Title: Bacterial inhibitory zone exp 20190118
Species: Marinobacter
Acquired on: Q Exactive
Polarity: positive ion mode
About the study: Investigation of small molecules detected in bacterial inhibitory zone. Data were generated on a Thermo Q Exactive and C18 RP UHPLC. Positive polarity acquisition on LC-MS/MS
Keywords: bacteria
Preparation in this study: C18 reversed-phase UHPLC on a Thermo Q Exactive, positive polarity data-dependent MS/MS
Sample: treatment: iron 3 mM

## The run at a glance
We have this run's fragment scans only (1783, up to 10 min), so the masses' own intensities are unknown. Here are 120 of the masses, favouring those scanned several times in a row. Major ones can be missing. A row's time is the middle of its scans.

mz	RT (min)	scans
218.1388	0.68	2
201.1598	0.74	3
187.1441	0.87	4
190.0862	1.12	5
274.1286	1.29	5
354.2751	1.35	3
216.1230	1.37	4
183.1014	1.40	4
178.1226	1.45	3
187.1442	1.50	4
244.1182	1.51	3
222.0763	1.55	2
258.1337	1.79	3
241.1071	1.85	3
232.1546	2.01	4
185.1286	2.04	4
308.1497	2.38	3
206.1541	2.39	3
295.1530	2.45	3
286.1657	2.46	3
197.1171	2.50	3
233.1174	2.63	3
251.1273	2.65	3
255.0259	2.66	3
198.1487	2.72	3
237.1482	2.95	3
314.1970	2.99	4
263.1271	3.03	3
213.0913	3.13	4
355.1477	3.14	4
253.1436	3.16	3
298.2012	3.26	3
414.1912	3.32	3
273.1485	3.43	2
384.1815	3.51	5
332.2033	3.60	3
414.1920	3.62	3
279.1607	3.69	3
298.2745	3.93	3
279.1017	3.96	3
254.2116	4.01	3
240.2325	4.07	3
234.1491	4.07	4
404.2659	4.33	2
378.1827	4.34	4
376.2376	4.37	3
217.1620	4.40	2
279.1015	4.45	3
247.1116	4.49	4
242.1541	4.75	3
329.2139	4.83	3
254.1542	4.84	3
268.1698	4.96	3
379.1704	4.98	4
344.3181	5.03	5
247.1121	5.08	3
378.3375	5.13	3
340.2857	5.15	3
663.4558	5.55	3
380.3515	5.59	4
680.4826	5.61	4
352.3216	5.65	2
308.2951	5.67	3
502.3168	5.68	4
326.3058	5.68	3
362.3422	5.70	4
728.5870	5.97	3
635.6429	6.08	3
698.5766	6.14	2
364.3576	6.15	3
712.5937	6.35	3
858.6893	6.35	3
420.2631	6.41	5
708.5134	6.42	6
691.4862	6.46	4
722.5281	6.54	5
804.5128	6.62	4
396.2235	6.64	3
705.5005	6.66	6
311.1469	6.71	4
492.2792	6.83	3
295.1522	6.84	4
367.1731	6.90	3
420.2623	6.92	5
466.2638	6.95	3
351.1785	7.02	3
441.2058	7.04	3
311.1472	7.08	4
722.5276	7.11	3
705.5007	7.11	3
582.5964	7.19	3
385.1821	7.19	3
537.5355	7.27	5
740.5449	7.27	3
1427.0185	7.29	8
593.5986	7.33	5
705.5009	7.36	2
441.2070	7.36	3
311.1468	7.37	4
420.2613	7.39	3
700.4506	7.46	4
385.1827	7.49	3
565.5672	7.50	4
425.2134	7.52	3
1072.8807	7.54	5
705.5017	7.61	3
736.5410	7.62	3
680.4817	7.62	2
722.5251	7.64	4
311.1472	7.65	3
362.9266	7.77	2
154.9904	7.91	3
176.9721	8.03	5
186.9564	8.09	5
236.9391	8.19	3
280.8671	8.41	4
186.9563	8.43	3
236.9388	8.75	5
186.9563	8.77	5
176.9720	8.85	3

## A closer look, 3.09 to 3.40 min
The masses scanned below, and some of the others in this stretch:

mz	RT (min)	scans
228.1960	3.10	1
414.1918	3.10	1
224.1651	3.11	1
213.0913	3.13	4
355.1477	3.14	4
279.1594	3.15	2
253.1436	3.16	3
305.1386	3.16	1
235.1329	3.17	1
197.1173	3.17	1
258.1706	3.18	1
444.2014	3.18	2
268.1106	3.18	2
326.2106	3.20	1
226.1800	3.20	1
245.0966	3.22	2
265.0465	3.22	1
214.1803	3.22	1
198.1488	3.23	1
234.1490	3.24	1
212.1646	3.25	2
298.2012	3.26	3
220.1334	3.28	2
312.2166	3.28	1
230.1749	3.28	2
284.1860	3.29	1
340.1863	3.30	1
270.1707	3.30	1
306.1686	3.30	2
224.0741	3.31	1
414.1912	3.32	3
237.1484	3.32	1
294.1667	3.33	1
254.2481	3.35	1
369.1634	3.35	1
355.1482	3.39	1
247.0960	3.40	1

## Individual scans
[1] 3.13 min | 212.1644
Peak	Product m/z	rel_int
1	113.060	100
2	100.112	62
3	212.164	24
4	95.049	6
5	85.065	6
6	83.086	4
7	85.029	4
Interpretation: Ion formula C12H22NO2+; adduct and structure open.
Peak assignments:
- 212.164 C12H22NO2+ (precursor)
- 113.060 C6H9O2+ loss of C6H13N
- 100.112 C6H14N+
- 95.049 C6H7O+
- 85.065 C5H9O+
- 83.086 C6H11+

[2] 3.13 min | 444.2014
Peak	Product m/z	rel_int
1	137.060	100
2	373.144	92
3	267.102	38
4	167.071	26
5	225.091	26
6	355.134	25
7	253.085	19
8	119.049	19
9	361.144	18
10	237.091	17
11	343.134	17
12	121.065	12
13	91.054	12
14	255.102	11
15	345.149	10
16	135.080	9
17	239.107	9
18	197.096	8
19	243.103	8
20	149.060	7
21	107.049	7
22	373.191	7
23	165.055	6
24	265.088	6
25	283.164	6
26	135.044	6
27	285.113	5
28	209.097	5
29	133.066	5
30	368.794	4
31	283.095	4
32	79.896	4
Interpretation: Ion C24H30NO7+, likely [M+NH4]+ of C24H26O7; structure open.
Peak assignments:
- 373.144 C24H21O4+
- 361.144 C23H21O4+
- 355.134 C24H19O3+
- 345.149 C23H21O3+
- 343.134 C23H19O3+
- 285.113 C17H17O4+
- 283.095 C17H15O4+
- 267.102 C17H15O3+
- 265.088 C17H13O3+
- 255.102 C16H15O3+
- 253.085 C16H13O3+
- 243.103 C15H15O3+
- 239.107 C16H15O2+
- 237.091 C16H13O2+
- 225.091 C15H13O2+
- 209.097 C15H13O+
- 197.096 C14H13O+
- 167.071 C9H11O3+
- 165.055 C9H9O3+
- 149.060 C9H9O2+
- 137.060 C8H9O2+
- 135.080 C9H11O+
- 135.044 C8H7O2+
- 133.066 C9H9O+
- 121.065 C8H9O+
- 119.049 C8H7O+
- 107.049 C7H7O+
- 91.054 C7H7+

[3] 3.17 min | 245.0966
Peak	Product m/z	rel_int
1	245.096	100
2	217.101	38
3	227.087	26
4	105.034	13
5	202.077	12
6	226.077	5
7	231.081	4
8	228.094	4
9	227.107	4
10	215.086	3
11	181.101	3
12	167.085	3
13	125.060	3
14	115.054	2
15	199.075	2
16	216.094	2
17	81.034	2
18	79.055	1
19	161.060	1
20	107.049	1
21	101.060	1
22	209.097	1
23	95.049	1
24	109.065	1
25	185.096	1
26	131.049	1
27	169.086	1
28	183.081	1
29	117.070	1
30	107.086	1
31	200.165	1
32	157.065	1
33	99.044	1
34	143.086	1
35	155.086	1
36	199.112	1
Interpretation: Ion C18H13O+, likely [M+H]+ of C18H12O; structure open.
Peak assignments:
- 245.096 C18H13O+ (precursor)
- 231.081 C17H11O+ loss of CH2
- 228.094 C18H12+•
- 227.087 C18H11+ loss of H2O
- 226.077 C18H10+•
- 217.101 C17H13+ loss of CO
- 215.086 C17H11+ loss of CH2O
- 202.077 C16H10+•
- 115.054 C9H7+
- 105.034 C7H5O+
- 81.034 C5H5O+

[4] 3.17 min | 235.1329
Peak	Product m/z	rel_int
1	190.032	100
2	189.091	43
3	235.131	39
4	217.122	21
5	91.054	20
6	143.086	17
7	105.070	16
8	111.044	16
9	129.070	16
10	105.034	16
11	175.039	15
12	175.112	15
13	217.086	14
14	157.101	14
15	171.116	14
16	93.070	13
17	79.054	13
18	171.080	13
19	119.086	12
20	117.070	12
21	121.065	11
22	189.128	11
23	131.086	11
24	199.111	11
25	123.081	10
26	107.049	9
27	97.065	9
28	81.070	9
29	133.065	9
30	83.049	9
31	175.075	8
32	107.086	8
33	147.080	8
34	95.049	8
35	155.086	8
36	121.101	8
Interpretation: Ion C14H19O3+, likely [M+H]+ of C14H18O3; structure open.
Peak assignments:
- 235.131 C14H19O3+ (precursor)
- 217.122 C14H17O2+ loss of H2O
- 199.111 C14H15O+ loss of 2 H2O
- 189.128 C13H17O+ loss of CH2O2
- 189.091 C12H13O2+ loss of C2H6O
- 175.112 C12H15O+ loss of C2H4O2
- 175.075 C11H11O2+ loss of C3H8O
- 171.116 C13H15+ loss of CH2O2 + H2O
- 171.080 C12H11O+
- 157.101 C12H13+ loss of C2H6O3
- 155.086 C12H11+
- 147.080 C10H11O+ loss of C4H8O2
- 143.086 C11H11+ loss of C3H8O3
- 133.065 C9H9O+
- 131.086 C10H11+
- 129.070 C10H9+
- 121.101 C9H13+
- 121.065 C8H9O+
- 119.086 C9H11+
- 117.070 C9H9+
- 111.044 C6H7O2+
- 107.086 C8H11+
- 107.049 C7H7O+
- 105.070 C8H9+
- 105.034 C7H5O+
- 97.065 C6H9O+
- 95.049 C6H7O+
- 93.070 C7H9+
- 91.054 C7H7+
- 83.049 C5H7O+
- 81.070 C6H9+
- 79.054 C6H7+

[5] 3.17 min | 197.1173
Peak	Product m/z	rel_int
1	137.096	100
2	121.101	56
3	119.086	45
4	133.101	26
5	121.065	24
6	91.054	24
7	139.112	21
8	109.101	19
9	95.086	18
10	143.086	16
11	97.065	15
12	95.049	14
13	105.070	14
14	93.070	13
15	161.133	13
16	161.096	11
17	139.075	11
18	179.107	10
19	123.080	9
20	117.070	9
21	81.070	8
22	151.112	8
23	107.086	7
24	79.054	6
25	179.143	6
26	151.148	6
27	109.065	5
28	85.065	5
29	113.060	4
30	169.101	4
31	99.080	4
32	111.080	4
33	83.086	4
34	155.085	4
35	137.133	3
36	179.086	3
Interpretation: Ion formula C11H17O3+; adduct and structure open.
Peak assignments:
- 179.107 C11H15O2+ loss of H2O
- 161.096 C11H13O+ loss of 2 H2O
- 151.112 C10H15O+ loss of CH2O2
- 143.086 C11H11+ loss of 3 H2O
- 139.112 C9H15O+ loss of C2H2O2
- 139.075 C8H11O2+ loss of C3H6O
- 137.096 C9H13O+ loss of C2H4O2
- 133.101 C10H13+ loss of CH2O2 + H2O
- 121.101 C9H13+ loss of C2H4O3
- 121.065 C8H9O+ loss of C3H8O2
- 119.086 C9H11+ loss of C2H6O3
- 117.070 C9H9+
- 113.060 C6H9O2+ loss of C5H8O
- 109.101 C8H13+ loss of C3H4O3
- 109.065 C7H9O+ loss of C4H8O2
- 107.086 C8H11+ loss of C3H6O3
- 105.070 C8H9+ loss of C3H8O3
- 99.080 C6H11O+ loss of C5H6O2
- 97.065 C6H9O+
- 95.086 C7H11+
- 95.049 C6H7O+
- 93.070 C7H9+
- 91.054 C7H7+
- 85.065 C5H9O+
- 81.070 C6H9+
- 79.054 C6H7+

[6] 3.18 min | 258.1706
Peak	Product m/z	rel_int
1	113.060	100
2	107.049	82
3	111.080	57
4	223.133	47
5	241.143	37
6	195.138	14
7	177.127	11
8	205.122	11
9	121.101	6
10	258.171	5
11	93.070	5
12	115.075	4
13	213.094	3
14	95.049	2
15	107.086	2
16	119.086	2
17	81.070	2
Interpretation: Ion formula probably C13H24NO4+.
Peak assignments:
- 258.171 C13H24NO4+ (precursor)
- 241.143 C13H21O4+ loss of NH3
- 223.133 C13H19O3+ loss of H2O + NH3
- 205.122 C13H17O2+ loss of 2 H2O + NH3
- 195.138 C12H19O2+ loss of CH5NO2
- 177.127 C12H17O+
- 121.101 C9H13+
- 115.075 C6H11O2+
- 113.060 C6H9O2+
- 111.080 C7H11O+
- 107.049 C7H7O+
- 93.070 C7H9+

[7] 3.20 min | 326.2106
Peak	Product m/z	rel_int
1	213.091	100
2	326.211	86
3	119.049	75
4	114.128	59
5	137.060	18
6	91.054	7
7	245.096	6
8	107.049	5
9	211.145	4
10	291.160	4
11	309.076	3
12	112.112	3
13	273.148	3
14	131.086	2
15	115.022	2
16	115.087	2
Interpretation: Ion formula probably C21H28NO2+.
Peak assignments:
- 326.211 C21H28NO2+ (precursor)
- 213.091 C14H13O2+
- 137.060 C8H9O2+
- 119.049 C8H7O+
- 114.128 C7H16N+
- 107.049 C7H7O+
- 91.054 C7H7+

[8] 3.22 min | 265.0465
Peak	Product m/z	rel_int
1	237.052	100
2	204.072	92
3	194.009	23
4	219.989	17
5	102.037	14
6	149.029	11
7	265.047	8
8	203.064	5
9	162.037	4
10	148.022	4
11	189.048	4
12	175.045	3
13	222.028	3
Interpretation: Ion formula probably C12H13N2OS2+.
Peak assignments:
- 265.047 C12H13N2OS2+ (precursor)
- 237.052 C11H13N2S2+ loss of CO
- 219.989 C10H6NOS2+ loss of C2H7N
- 204.072 C11H12N2S+•
- 203.064 C11H11N2S+ loss of CH2OS
- 194.009 C9H8NS2+ loss of C3H5NO
- 162.037 C9H8NS+
- 149.029 C8H7NS+•
- 148.022 C8H6NS+
- 102.037 C4H8NS+
Candidates for C12H12N2OS2 [M+H]+, with the chance of each:
- CN(C)C=C(SC=O)c1nc2ccccc2s1 (in silico): 0.13
- other: 0.87

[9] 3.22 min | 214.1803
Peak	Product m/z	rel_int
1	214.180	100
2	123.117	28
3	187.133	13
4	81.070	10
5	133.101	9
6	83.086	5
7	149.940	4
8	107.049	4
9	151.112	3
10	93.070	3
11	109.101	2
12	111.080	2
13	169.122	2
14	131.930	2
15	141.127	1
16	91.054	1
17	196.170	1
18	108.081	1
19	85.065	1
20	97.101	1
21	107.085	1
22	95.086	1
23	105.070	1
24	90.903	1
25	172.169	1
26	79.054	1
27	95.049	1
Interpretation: Ion formula C12H24NO2+; adduct and structure open.
Peak assignments:
- 214.180 C12H24NO2+ (precursor)
- 196.170 C12H22NO+ loss of H2O
- 169.122 C10H17O2+ loss of C2H7N
- 151.112 C10H15O+
- 141.127 C9H17O+ loss of C3H7NO
- 133.101 C10H13+
- 123.117 C9H15+ loss of C3H9NO2
- 111.080 C7H11O+
- 109.101 C8H13+
- 107.049 C7H7O+
- 93.070 C7H9+
- 91.054 C7H7+
- 83.086 C6H11+
- 81.070 C6H9+

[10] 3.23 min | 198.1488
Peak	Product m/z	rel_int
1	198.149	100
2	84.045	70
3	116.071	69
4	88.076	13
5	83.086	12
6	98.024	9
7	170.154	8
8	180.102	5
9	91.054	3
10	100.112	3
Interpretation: Ion C11H20NO2+, likely [M+H]+ of C11H19NO2; structure open.
Peak assignments:
- 198.149 C11H20NO2+ (precursor)
- 170.154 C10H20NO+ loss of CO
- 116.071 C5H10NO2+ loss of C6H10
- 98.024 C4H4NO2+
- 88.076 C4H10NO+
- 84.045 C4H6NO+
- 83.086 C6H11+

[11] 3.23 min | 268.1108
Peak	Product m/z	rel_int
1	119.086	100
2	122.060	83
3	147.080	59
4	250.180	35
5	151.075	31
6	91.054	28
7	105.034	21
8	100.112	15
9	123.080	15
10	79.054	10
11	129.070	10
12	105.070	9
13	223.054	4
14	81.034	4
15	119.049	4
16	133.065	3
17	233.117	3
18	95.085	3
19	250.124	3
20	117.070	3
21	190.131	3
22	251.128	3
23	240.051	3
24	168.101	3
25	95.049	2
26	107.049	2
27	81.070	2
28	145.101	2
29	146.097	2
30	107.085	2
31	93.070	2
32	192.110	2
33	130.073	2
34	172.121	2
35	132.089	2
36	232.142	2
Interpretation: Small ions: 129.070 C10H9+, 119.086 C9H11+, 105.070 C8H9+, 100.112 C6H14N+, 91.054 C7H7+, 79.054 C6H7+. Ranked ion formulas (unconfirmed): C12H18N3O2S+ 0.17. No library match.

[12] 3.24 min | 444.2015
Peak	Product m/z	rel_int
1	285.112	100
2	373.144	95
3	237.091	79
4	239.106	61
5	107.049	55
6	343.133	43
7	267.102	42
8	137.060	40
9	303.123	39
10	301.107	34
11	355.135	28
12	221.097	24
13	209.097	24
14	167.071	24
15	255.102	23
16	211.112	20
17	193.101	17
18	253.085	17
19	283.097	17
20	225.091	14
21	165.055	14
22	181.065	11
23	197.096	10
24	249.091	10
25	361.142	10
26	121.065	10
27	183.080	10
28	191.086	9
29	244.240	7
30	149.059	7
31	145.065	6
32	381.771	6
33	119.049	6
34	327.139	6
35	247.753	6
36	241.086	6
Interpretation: Ion C24H30NO7+, likely [M+NH4]+ of C24H26O7; structure open.
Peak assignments:
- 373.144 C24H21O4+
- 361.142 C23H21O4+
- 355.135 C24H19O3+
- 343.133 C23H19O3+
- 327.139 C23H19O2+
- 303.123 C17H19O5+
- 301.107 C17H17O5+
- 285.112 C17H17O4+
- 283.097 C17H15O4+
- 267.102 C17H15O3+
- 255.102 C16H15O3+
- 253.085 C16H13O3+
- 249.091 C17H13O2+
- 241.086 C15H13O3+
- 239.106 C16H15O2+
- 237.091 C16H13O2+
- 225.091 C15H13O2+
- 221.097 C16H13O+
- 211.112 C15H15O+
- 209.097 C15H13O+
- 197.096 C14H13O+
- 193.101 C15H13+
- 191.086 C15H11+
- 183.080 C13H11O+
- 181.065 C13H9O+
- 167.071 C9H11O3+
- 165.055 C9H9O3+
- 149.059 C9H9O2+
- 145.065 C10H9O+
- 137.060 C8H9O2+
- 121.065 C8H9O+
- 119.049 C8H7O+
- 107.049 C7H7O+

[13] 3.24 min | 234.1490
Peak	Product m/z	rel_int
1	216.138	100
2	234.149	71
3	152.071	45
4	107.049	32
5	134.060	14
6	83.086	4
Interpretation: Ion formula C14H20NO2+; adduct and structure open.
Peak assignments:
- 234.149 C14H20NO2+ (precursor)
- 216.138 C14H18NO+ loss of H2O
- 152.071 C8H10NO2+ loss of C6H10
- 134.060 C8H8NO+
- 107.049 C7H7O+

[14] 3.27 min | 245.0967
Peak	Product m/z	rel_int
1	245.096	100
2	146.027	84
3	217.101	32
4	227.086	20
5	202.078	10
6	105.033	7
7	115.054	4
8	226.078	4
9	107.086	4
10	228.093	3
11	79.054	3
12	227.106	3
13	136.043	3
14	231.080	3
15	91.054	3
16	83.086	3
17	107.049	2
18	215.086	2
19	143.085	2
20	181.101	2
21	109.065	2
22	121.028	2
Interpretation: Probably not a sample metabolite as such: calcium adduct ion, CaC12H17N2O+.

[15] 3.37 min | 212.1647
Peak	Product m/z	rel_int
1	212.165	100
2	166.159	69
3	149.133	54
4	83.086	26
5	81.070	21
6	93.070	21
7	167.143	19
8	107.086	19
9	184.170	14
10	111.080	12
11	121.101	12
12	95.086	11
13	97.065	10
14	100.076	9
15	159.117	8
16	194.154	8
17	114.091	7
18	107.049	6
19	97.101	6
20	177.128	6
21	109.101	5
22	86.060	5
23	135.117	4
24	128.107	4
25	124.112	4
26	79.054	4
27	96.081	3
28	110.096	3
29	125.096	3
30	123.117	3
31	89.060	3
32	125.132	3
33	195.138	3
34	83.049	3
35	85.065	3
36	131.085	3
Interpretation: Ion formula C12H22NO2+; adduct and structure open.
Peak assignments:
- 212.165 C12H22NO2+ (precursor)
- 194.154 C12H20NO+ loss of H2O
- 184.170 C11H22NO+ loss of CO
- 177.128 C12H17O+ loss of H2O + NH3
- 167.143 C11H19O+ loss of CH3NO
- 166.159 C11H20N+ loss of CH2O2
- 159.117 C12H15+ loss of 2 H2O + NH3
- 149.133 C11H17+ loss of CH5NO2
- 135.117 C10H15+ loss of C2H7NO2
- 128.107 C7H14NO+ loss of C5H8O
- 125.132 C9H17+ loss of C3H5NO2
- 125.096 C8H13O+ loss of C4H9NO
- 124.112 C8H14N+ loss of C4H8O2
- 123.117 C9H15+ loss of C3H7NO2
- 121.101 C9H13+ loss of C3H9NO2
- 114.091 C6H12NO+ loss of C6H10O
- 111.080 C7H11O+
- 110.096 C7H12N+
- 109.101 C8H13+
- 107.086 C8H11+
- 107.049 C7H7O+
- 100.076 C5H10NO+
- 97.101 C7H13+
- 97.065 C6H9O+
- 96.081 C6H10N+
- 95.086 C7H11+
- 93.070 C7H9+
- 86.060 C4H8NO+
- 83.086 C6H11+
- 81.070 C6H9+
- 79.054 C6H7+

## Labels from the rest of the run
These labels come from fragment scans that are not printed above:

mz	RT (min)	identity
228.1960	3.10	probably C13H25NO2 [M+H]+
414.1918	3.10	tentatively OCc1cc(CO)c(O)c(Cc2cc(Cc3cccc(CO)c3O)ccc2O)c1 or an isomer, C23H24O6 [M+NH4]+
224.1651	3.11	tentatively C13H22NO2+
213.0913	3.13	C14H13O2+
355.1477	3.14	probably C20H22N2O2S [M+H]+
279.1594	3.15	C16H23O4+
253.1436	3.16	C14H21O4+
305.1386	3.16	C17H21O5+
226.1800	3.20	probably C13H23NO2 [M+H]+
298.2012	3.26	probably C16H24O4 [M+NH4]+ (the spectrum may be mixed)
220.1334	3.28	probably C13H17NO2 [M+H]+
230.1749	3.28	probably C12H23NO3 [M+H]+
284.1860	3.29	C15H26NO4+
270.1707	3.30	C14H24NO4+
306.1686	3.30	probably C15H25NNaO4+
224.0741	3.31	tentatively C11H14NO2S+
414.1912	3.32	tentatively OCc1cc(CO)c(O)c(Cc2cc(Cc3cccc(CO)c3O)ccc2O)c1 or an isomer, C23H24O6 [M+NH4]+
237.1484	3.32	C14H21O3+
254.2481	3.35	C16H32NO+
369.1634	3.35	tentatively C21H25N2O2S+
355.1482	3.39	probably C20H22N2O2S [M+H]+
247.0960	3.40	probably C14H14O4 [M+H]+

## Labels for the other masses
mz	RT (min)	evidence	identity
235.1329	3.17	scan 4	probably C14H18O3 [M+H]+
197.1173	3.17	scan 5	C11H17O3+
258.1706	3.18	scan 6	tentatively C13H24NO4+
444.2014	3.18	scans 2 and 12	probably C24H26O7 [M+NH4]+
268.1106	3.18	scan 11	not assigned
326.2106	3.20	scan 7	tentatively C21H28NO2+
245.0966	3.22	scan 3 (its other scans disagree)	probably C18H12O [M+H]+
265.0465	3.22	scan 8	tentatively C12H13N2OS2+
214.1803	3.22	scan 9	C12H24NO2+
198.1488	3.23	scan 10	probably C11H19NO2 [M+H]+
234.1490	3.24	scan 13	C14H20NO2+
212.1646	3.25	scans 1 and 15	C12H22NO2+
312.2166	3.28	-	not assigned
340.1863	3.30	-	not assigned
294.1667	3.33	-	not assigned